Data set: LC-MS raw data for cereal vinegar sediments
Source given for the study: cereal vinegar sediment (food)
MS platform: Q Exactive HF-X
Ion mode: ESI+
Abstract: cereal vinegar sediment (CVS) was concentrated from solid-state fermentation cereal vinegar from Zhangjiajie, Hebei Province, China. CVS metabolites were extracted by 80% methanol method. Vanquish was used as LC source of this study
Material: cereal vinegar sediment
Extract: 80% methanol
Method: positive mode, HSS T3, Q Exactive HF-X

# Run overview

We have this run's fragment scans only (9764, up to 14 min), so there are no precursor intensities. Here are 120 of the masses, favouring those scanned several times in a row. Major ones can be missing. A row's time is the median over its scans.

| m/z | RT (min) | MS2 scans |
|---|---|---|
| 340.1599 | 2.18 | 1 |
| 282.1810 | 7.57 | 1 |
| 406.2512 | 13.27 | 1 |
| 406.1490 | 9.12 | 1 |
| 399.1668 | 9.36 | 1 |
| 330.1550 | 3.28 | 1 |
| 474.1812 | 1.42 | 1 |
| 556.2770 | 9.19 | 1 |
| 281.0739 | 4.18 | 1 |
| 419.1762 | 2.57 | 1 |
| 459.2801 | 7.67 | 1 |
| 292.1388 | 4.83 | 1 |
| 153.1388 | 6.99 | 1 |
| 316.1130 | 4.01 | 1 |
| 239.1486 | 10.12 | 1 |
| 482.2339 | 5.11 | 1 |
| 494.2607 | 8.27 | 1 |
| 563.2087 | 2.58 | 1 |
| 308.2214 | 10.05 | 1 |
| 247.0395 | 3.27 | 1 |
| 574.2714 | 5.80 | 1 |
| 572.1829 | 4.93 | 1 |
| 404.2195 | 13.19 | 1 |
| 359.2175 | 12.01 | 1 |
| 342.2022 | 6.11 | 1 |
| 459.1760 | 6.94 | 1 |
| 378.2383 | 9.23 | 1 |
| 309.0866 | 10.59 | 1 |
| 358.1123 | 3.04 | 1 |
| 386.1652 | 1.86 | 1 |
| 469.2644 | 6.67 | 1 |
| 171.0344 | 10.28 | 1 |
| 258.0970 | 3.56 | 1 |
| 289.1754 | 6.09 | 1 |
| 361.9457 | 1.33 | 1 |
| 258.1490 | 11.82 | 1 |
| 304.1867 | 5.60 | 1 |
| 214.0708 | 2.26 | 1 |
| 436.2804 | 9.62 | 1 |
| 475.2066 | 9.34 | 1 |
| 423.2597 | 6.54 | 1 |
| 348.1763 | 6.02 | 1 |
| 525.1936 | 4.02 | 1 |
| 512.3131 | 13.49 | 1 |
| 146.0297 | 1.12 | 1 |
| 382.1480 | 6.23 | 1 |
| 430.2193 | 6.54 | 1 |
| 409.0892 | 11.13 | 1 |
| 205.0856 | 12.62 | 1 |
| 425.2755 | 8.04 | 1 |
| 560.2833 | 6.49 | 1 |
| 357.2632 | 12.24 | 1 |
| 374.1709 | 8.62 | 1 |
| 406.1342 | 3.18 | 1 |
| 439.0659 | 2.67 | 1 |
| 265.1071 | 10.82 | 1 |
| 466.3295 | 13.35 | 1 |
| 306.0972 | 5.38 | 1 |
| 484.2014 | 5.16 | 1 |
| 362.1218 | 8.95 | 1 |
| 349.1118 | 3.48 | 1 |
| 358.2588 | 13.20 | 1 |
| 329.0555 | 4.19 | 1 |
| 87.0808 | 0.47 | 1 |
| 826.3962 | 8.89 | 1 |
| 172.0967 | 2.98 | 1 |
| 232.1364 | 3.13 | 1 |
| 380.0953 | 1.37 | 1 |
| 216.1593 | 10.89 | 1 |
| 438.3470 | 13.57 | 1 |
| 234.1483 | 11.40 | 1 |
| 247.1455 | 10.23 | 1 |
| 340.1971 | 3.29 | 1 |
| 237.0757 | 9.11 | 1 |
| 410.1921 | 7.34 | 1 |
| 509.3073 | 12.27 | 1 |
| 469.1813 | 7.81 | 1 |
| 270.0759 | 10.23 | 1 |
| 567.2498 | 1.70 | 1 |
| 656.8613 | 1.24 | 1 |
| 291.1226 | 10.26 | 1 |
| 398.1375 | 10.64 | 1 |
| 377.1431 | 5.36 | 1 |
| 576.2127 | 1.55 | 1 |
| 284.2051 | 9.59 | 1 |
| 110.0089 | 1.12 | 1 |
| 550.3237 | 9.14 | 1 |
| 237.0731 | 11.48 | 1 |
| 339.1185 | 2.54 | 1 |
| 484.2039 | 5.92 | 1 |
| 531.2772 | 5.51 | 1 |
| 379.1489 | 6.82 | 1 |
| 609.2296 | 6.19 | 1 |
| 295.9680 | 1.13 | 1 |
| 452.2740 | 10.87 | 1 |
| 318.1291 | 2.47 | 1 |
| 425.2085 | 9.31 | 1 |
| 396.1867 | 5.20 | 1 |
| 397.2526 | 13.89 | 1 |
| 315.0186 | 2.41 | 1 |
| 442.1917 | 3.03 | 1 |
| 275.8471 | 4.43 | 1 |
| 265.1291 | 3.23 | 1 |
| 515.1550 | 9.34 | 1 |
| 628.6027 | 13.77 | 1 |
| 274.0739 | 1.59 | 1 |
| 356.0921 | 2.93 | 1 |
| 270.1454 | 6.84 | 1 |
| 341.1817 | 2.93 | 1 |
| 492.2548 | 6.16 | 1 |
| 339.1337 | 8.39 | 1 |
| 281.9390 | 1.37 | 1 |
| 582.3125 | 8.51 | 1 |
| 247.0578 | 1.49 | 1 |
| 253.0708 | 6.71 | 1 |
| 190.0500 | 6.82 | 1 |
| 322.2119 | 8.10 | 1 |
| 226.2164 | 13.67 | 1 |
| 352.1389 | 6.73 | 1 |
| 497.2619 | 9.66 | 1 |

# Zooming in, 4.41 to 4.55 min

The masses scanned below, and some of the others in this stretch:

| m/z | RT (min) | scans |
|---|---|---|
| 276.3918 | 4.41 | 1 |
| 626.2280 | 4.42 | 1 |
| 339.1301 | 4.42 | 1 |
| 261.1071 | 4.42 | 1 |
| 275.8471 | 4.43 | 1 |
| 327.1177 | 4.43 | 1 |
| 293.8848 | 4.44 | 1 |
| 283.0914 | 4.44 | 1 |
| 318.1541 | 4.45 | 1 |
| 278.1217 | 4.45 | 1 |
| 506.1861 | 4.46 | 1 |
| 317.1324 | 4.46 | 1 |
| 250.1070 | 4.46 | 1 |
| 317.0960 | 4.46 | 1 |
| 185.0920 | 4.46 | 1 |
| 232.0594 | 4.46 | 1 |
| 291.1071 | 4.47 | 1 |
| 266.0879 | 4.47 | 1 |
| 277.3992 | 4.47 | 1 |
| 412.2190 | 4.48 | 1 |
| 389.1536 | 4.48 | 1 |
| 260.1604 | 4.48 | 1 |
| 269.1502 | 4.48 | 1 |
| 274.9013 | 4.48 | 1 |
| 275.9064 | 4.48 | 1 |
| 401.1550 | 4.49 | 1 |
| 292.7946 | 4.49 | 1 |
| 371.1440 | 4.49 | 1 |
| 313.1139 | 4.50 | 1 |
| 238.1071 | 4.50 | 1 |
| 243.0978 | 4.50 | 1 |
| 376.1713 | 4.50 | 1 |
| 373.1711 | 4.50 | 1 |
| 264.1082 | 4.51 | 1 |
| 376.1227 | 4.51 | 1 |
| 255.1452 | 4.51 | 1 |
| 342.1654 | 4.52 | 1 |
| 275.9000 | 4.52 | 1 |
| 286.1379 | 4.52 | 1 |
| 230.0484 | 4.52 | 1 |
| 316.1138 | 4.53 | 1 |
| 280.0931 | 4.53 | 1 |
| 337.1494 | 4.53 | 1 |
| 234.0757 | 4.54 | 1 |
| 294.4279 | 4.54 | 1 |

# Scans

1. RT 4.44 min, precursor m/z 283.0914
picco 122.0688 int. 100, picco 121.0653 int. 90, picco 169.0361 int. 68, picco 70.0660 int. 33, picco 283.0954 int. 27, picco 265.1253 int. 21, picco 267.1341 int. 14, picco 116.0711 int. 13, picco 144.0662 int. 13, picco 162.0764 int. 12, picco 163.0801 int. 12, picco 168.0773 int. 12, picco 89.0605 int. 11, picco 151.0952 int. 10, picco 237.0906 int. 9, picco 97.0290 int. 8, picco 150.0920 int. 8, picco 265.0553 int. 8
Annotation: Small ions: 150.0920 C9H12NO+, 144.0662 C6H10NO3+, 121.0653 C8H9O+, 116.0711 C5H10NO2+, 97.0290 C5H5O2+, 89.0605 C4H9O2+, 70.0660 C4H8N+. Possible markers: 70.0660 (proline immonium). No confident formula. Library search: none.

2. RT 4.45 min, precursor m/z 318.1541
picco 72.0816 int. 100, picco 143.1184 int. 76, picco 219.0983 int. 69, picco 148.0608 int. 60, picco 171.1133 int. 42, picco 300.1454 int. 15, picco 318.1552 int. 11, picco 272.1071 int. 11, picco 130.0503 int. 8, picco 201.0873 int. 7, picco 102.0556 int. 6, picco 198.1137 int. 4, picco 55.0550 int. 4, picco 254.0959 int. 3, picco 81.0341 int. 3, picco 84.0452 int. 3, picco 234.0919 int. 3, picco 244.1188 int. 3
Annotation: Best ion formula, uncertain: C14H24NO7+. Another ion of the same compound would help confirm this. Some main peaks are unassigned, so the spectrum may be mixed.

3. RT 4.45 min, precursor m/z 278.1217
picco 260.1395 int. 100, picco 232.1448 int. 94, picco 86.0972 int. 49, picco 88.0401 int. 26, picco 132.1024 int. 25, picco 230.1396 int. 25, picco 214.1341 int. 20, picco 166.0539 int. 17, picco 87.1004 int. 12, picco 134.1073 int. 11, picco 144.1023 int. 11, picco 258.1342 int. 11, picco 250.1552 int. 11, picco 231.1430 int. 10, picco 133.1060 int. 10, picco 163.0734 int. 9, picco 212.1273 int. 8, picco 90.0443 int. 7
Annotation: Best ion formula, uncertain: C11H20NO7+. Some main peaks are unassigned, so the spectrum may be mixed.

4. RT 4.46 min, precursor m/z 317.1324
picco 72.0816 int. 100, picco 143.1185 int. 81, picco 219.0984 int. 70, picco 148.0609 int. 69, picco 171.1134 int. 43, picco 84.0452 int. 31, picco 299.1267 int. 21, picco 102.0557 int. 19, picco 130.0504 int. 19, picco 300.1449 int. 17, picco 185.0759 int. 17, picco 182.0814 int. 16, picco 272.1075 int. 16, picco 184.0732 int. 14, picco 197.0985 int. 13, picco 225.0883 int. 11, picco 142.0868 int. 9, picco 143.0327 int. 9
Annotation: Small ions: 171.1134 C8H15N2O2+, 143.1185 C7H15N2O+, 142.0868 C7H12NO2+, 130.0504 C5H8NO3+, 102.0557 C4H8NO2+, 84.0452 C4H6NO+, 72.0816 C4H10N+. Possible markers: 84.0452 (glutamate or glutamine fragment). No confident formula. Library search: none.

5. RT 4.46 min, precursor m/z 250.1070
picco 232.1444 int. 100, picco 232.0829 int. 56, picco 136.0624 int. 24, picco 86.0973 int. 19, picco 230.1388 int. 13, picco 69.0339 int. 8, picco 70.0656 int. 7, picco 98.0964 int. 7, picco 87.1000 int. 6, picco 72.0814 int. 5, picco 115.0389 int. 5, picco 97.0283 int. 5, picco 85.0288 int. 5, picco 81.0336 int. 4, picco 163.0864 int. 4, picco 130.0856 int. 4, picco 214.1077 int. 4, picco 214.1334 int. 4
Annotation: Small ions: 136.0624 C5H6N5+, 115.0389 C5H7O3+, 98.0964 C6H12N+, 86.0973 C5H12N+, 85.0288 C4H5O2+, 72.0814 C4H10N+, 70.0656 C4H8N+, 69.0339 C4H5O+. Possible markers: 136.0624 (protonated adenine), 86.0973 (leucine or isoleucine immonium). No confident formula. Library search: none.

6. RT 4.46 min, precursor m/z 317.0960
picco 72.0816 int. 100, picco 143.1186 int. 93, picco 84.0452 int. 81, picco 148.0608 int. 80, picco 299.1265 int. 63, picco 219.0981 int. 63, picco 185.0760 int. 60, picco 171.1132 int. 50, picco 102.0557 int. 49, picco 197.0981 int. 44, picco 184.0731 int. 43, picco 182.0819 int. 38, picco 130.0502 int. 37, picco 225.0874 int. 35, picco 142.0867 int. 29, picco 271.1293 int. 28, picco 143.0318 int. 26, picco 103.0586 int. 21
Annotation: Small ions: 130.0502 C5H8NO3+, 102.0557 C4H8NO2+, 84.0452 C4H6NO+, 72.0816 C4H10N+. Possible markers: 84.0452 (glutamate or glutamine fragment). No confident formula. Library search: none.

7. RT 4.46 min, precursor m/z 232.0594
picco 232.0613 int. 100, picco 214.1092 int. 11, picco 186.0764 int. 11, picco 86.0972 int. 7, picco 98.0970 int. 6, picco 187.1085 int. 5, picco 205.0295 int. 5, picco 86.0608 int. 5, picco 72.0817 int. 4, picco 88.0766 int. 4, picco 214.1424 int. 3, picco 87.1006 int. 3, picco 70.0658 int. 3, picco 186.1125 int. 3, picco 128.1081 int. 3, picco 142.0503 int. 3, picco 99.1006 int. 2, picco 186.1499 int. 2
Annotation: Small ions: 142.0503 C6H8NO3+, 88.0766 C4H10NO+, 86.0608 C4H8NO+, 72.0817 C4H10N+, 70.0658 C4H8N+. Possible markers: 70.0658 (proline immonium). No confident formula. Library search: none.

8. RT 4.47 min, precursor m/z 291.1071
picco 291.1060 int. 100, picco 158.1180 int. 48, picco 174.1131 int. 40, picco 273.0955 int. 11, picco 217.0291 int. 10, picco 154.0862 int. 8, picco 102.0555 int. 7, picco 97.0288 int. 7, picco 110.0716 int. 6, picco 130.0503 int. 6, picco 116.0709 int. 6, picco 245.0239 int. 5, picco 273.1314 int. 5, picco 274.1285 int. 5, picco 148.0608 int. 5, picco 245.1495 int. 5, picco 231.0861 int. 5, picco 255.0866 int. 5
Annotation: Precursor loses C2H4O2 to 231.0861. Small ions: 130.0503 C5H8NO3+, 116.0709 C5H10NO2+, 110.0716 C5H8N3+, 102.0555 C4H8NO2+, 97.0288 C5H5O2+. No confident formula. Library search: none.

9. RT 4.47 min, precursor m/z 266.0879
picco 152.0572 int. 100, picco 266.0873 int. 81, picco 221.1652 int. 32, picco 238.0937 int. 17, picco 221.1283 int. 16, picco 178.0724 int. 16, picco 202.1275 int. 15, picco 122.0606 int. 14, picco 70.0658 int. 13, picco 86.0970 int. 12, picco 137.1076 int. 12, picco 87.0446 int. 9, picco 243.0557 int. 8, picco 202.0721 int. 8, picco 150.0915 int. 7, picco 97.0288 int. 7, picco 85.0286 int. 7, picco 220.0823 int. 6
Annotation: Precursor loses CO to 238.0937. Small ions: 97.0288 C5H5O2+, 87.0446 C4H7O2+, 85.0286 C4H5O2+, 70.0658 C4H8N+. No confident formula. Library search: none.

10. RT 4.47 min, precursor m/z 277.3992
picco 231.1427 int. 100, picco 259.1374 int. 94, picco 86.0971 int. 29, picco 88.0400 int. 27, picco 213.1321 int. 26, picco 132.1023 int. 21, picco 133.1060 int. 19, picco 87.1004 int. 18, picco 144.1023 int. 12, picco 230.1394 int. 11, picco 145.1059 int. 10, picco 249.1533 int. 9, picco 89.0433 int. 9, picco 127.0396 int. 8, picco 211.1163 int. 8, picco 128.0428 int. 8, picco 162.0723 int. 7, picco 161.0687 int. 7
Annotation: No confident formula. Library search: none.

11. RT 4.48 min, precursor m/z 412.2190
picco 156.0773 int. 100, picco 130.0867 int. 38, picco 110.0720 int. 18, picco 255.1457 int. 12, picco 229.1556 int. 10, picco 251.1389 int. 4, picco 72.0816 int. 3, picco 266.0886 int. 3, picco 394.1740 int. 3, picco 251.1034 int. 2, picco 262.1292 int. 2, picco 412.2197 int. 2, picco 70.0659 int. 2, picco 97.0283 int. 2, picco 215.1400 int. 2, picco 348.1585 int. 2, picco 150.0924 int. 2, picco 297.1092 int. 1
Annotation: C18H30N5O6+; most likely C18H29N5O6 as [M+H]+. No structure assigned. Estimated probability 0.88.
Annotated peaks:
  m/z 110.0720 C5H8N3+
  m/z 130.0867 C6H12NO2+
  m/z 156.0773 C6H10N3O2+
  m/z 229.1556 C11H21N2O3+
  m/z 255.1457 C11H19N4O3+
  m/z 412.2197 precursor

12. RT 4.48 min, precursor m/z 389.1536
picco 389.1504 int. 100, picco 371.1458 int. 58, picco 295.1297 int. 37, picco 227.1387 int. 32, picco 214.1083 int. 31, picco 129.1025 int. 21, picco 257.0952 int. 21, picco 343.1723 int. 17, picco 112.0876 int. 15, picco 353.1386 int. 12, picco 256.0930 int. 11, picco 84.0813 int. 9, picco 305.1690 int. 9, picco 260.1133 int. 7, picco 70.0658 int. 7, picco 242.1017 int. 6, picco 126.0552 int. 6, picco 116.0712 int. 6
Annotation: Precursor loses H2O to 371.1458, C5H7NO3 to 260.1133. Small ions: 129.1025 C6H13N2O+, 126.0552 C6H8NO2+, 116.0712 C5H10NO2+, 112.0876 C5H10N3+, 84.0813 C5H10N+, 70.0658 C4H8N+. Possible markers: 84.0813 (lysine or pipecolate immonium). No confident formula. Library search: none.

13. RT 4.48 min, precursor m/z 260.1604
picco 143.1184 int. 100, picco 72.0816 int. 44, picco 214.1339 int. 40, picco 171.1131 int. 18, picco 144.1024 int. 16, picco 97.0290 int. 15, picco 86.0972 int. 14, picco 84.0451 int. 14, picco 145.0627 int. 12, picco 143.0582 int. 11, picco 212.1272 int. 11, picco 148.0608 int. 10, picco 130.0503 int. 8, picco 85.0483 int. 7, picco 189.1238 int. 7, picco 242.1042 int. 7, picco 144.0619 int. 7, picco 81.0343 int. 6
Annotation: Best ion formula, uncertain: C11H22N3O4+. Estimated probability 0.56.
Annotated peaks:
  m/z 72.0816 C4H10N+
  m/z 81.0343 C5H5O+
  m/z 84.0451 C4H6NO+
  m/z 86.0972 C5H12N+
  m/z 97.0290 C5H5O2+
  m/z 130.0503 C5H8NO3+
  m/z 143.1184 C7H15N2O+
  m/z 144.1024 C7H14NO2+
  m/z 148.0608 C5H10NO4+
  m/z 171.1131 C8H15N2O2+ (loss of C3H7NO2)
  m/z 189.1238 C8H17N2O3+ (loss of C3H5NO)

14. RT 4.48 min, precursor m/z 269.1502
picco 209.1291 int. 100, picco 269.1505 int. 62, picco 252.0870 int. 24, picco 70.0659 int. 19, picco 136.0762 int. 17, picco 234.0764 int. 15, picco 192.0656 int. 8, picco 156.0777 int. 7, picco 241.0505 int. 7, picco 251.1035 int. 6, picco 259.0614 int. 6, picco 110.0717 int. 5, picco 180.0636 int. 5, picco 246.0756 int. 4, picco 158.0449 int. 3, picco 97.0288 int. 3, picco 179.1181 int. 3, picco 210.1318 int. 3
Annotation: Best ion formula, uncertain: C13H21N2O4+. Another ion of the same compound would help confirm this. Estimated probability 0.63.
Annotated peaks:
  m/z 70.0659 C4H8N+
  m/z 136.0762 C8H10NO+
  m/z 192.0656 C10H10NO3+
  m/z 209.1291 C11H17N2O2+ (loss of C2H4O2)
  m/z 269.1505 precursor

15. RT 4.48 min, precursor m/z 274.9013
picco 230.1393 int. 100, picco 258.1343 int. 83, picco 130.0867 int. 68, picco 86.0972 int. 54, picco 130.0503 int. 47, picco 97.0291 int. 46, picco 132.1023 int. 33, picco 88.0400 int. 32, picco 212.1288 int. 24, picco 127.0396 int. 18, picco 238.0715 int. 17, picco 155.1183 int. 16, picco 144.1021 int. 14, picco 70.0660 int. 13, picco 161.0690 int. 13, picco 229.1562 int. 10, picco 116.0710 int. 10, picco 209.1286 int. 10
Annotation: Small ions: 70.0660 C4H8N+. No confident formula. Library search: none.

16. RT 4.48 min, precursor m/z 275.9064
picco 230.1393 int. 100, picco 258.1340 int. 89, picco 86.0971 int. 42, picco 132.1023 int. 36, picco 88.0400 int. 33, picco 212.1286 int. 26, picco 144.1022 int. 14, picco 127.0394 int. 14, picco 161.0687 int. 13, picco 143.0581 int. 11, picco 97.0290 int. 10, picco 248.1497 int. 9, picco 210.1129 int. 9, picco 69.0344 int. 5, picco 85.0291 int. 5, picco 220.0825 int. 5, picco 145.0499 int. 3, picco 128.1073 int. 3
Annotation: Small ions: 69.0344 C4H5O+. No confident formula. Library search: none.

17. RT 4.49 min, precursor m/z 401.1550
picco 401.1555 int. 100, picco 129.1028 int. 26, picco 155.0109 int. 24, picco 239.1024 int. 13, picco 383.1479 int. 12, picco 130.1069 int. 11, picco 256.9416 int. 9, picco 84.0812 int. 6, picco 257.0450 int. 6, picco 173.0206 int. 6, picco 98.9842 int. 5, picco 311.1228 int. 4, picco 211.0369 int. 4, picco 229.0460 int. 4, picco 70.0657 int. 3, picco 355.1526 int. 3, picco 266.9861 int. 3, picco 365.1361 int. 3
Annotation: Precursor loses 2 H2O to 365.1361, C6H10O5 to 239.1024. Small ions: 129.1028 C6H13N2O+, 84.0812 C5H10N+, 70.0657 C4H8N+. Possible markers: 84.0812 (lysine or pipecolate immonium). No confident formula. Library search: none.

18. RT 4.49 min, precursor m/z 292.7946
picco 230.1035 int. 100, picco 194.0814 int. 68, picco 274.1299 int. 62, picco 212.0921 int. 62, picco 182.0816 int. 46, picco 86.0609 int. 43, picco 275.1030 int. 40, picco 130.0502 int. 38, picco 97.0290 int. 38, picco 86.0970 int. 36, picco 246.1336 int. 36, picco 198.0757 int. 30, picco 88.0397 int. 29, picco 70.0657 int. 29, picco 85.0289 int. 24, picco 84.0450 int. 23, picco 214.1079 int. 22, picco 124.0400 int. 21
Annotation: Small ions: 88.0397 C3H6NO2+, 86.0970 C5H12N+, 86.0609 C4H8NO+, 85.0289 C4H5O2+, 84.0450 C4H6NO+, 70.0657 C4H8N+. Possible markers: 86.0970 (leucine or isoleucine immonium), 84.0450 (glutamate or glutamine fragment), 70.0657 (proline immonium). No confident formula. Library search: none.

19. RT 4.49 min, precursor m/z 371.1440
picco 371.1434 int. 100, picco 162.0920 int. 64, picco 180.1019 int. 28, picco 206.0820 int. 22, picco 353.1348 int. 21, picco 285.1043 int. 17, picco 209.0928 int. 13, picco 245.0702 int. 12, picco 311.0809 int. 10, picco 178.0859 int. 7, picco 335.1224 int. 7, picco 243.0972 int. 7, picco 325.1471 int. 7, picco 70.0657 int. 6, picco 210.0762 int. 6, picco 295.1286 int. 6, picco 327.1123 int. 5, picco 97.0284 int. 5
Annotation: Precursor loses H2O to 353.1348, C6H10O5 to 209.0928. Small ions: 70.0657 C4H8N+. No confident formula. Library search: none.

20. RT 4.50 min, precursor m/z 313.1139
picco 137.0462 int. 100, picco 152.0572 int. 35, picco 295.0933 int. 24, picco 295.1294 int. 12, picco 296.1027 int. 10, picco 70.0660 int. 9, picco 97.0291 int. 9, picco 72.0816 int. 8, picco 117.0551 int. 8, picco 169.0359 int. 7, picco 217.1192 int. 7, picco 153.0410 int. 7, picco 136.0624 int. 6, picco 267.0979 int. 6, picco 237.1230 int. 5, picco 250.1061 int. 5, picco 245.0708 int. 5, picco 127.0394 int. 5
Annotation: C12H17N4O6+; most likely C12H16N4O6 as [M+H]+. No structure assigned. Estimated probability 0.76.
Annotated peaks:
  m/z 70.0660 C4H8N+
  m/z 72.0816 C4H10N+
  m/z 97.0291 C5H5O2+
  m/z 117.0551 C5H9O3+
  m/z 127.0394 C6H7O3+
  m/z 137.0462 C5H5N4O+
  m/z 169.0359 C5H5N4O3+
  m/z 217.1192 C9H17N2O4+ (loss of C3N2O2)

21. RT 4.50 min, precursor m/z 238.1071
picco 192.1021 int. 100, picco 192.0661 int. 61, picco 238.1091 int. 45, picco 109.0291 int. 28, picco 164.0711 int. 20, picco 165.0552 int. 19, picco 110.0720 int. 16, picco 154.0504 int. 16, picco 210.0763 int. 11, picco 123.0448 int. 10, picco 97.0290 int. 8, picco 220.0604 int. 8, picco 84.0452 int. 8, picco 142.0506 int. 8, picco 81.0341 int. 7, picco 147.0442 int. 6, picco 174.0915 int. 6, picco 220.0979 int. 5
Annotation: C12H16NO4+; most likely C12H15NO4 as [M+H]+. No structure assigned. Estimated probability 0.75.
Annotated peaks:
  m/z 81.0341 C5H5O+
  m/z 84.0452 C4H6NO+
  m/z 97.0290 C5H5O2+
  m/z 109.0291 C6H5O2+
  m/z 123.0448 C7H7O2+
  m/z 142.0506 C6H8NO3+ (loss of C6H8O)
  m/z 147.0442 C9H7O2+ (loss of C3H9NO2)
  m/z 154.0504 C7H8NO3+ (loss of C5H8O)
  m/z 164.0711 C9H10NO2+ (loss of C3H6O2)
  m/z 165.0552 C9H9O3+ (loss of C3H7NO)
  m/z 174.0915 C11H12NO+ (loss of CH2O2 + H2O)
  m/z 192.0661 C10H10NO3+ (loss of C2H6O)
  m/z 192.1021 C11H14NO2+ (loss of CH2O2)
  m/z 210.0763 C10H12NO4+ (loss of C2H4)
  m/z 220.0979 C12H14NO3+ (loss of H2O)
  m/z 238.1091 precursor

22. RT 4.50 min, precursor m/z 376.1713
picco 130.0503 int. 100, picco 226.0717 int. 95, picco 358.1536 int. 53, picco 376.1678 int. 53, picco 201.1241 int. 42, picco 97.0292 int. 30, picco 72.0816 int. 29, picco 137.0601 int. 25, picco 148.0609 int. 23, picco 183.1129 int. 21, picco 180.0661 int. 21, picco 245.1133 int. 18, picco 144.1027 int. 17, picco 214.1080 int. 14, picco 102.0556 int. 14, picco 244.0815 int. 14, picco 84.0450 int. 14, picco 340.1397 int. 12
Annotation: Small ions: 144.1027 C7H14NO2+, 130.0503 C5H8NO3+, 102.0556 C4H8NO2+, 97.0292 C5H5O2+, 84.0450 C4H6NO+, 72.0816 C4H10N+. No confident formula. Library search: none.

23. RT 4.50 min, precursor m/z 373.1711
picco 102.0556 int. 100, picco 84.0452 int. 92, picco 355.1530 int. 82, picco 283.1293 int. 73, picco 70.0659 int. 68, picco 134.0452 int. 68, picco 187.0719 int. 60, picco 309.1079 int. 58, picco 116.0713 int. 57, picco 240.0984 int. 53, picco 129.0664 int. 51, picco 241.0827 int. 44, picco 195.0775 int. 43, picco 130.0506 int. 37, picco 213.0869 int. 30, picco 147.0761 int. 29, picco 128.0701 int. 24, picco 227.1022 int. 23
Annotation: Best ion formula, uncertain: C15H25N4O7+. Estimated probability 0.51.
Annotated peaks:
  m/z 70.0659 C4H8N+
  m/z 84.0452 C4H6NO+
  m/z 102.0556 C4H8NO2+
  m/z 116.0713 C5H10NO2+
  m/z 129.0664 C5H9N2O2+
  m/z 130.0506 C5H8NO3+
  m/z 134.0452 C4H8NO4+
  m/z 147.0761 C5H11N2O3+
  m/z 187.0719 C7H11N2O4+
  m/z 195.0775 C9H11N2O3+
  m/z 240.0984 C10H14N3O4+
  m/z 241.0827 C10H13N2O5+
  m/z 283.1293 C13H19N2O5+ (loss of C2H6N2O2)

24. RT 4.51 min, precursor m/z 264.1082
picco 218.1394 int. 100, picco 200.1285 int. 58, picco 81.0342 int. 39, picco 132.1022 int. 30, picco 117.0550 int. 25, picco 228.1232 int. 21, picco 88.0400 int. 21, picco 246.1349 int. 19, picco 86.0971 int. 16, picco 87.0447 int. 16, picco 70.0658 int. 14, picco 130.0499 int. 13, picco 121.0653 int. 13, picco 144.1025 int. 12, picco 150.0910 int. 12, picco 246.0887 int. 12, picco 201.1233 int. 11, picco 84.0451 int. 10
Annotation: Best ion formula, uncertain: C10H18NO7+. Another ion of the same compound would help confirm this.

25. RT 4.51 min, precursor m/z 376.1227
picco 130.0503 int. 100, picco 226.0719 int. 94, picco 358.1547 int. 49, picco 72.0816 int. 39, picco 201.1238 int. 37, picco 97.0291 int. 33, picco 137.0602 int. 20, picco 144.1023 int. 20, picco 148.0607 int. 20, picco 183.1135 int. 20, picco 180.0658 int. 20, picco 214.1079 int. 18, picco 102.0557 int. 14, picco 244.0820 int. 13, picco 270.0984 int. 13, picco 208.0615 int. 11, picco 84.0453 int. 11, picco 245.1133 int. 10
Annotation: Precursor loses C5H8O4 to 244.0820. Small ions: 144.1023 C7H14NO2+, 130.0503 C5H8NO3+, 102.0557 C4H8NO2+, 97.0291 C5H5O2+, 84.0453 C4H6NO+, 72.0816 C4H10N+. No confident formula. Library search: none.

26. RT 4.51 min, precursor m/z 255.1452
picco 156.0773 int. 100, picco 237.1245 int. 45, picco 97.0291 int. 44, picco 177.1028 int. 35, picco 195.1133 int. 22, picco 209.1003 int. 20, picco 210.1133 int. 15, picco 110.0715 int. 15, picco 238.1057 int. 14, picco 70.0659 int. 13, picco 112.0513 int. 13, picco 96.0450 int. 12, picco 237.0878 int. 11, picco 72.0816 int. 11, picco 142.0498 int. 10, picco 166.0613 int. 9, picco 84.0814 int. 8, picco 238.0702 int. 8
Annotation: Small ions: 166.0613 C7H8N3O2+, 156.0773 C6H10N3O2+, 112.0513 C4H6N3O+, 110.0715 C5H8N3+, 96.0450 C5H6NO+, 84.0814 C5H10N+, 72.0816 C4H10N+, 70.0659 C4H8N+. No confident formula. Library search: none.

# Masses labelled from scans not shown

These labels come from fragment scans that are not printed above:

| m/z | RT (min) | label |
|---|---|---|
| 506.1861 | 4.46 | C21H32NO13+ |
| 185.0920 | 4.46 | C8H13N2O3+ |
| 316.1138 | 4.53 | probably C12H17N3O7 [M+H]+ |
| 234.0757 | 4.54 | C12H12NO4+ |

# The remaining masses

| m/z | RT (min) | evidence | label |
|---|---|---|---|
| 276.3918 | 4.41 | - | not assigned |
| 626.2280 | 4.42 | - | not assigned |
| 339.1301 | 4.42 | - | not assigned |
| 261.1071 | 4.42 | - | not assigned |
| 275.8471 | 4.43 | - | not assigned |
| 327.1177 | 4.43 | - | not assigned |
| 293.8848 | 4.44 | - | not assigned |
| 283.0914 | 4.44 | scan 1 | not assigned |
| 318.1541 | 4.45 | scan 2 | tentatively C14H24NO7+ (the spectrum may be mixed) |
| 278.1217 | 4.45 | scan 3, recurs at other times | tentatively C11H20NO7+ (the spectrum may be mixed) (perhaps background, or a peak's tail) |
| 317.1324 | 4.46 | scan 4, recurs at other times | not assigned (perhaps background, or a peak's tail) |
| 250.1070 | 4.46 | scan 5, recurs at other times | not assigned (perhaps background, or a peak's tail) |
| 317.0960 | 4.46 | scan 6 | not assigned |
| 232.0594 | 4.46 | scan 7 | not assigned |
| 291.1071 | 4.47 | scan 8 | not assigned |
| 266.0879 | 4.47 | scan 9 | not assigned |
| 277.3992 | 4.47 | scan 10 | not assigned |
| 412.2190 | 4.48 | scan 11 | probably C18H29N5O6 [M+H]+ |
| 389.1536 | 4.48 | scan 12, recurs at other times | not assigned (perhaps background, or a peak's tail) |
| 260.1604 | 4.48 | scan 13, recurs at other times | tentatively C11H22N3O4+ (perhaps background, or a peak's tail) |
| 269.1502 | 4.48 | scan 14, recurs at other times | tentatively C13H21N2O4+ (perhaps background, or a peak's tail) |
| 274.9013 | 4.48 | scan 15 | not assigned |
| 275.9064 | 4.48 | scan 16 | not assigned |
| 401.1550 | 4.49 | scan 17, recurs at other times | not assigned (perhaps background, or a peak's tail) |
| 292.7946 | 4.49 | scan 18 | not assigned |
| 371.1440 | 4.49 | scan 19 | not assigned |
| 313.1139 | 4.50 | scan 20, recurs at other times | probably C12H16N4O6 [M+H]+ (perhaps background, or a peak's tail) |
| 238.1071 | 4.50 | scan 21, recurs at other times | probably C12H15NO4 [M+H]+ (perhaps background, or a peak's tail) |
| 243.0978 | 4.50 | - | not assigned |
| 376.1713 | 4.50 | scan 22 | not assigned |
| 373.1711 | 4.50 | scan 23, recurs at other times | tentatively C15H25N4O7+ (perhaps background, or a peak's tail) |
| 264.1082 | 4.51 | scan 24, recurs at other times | tentatively C10H18NO7+ (perhaps background, or a peak's tail) |
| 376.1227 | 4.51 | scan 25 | not assigned |
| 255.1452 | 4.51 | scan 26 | not assigned |
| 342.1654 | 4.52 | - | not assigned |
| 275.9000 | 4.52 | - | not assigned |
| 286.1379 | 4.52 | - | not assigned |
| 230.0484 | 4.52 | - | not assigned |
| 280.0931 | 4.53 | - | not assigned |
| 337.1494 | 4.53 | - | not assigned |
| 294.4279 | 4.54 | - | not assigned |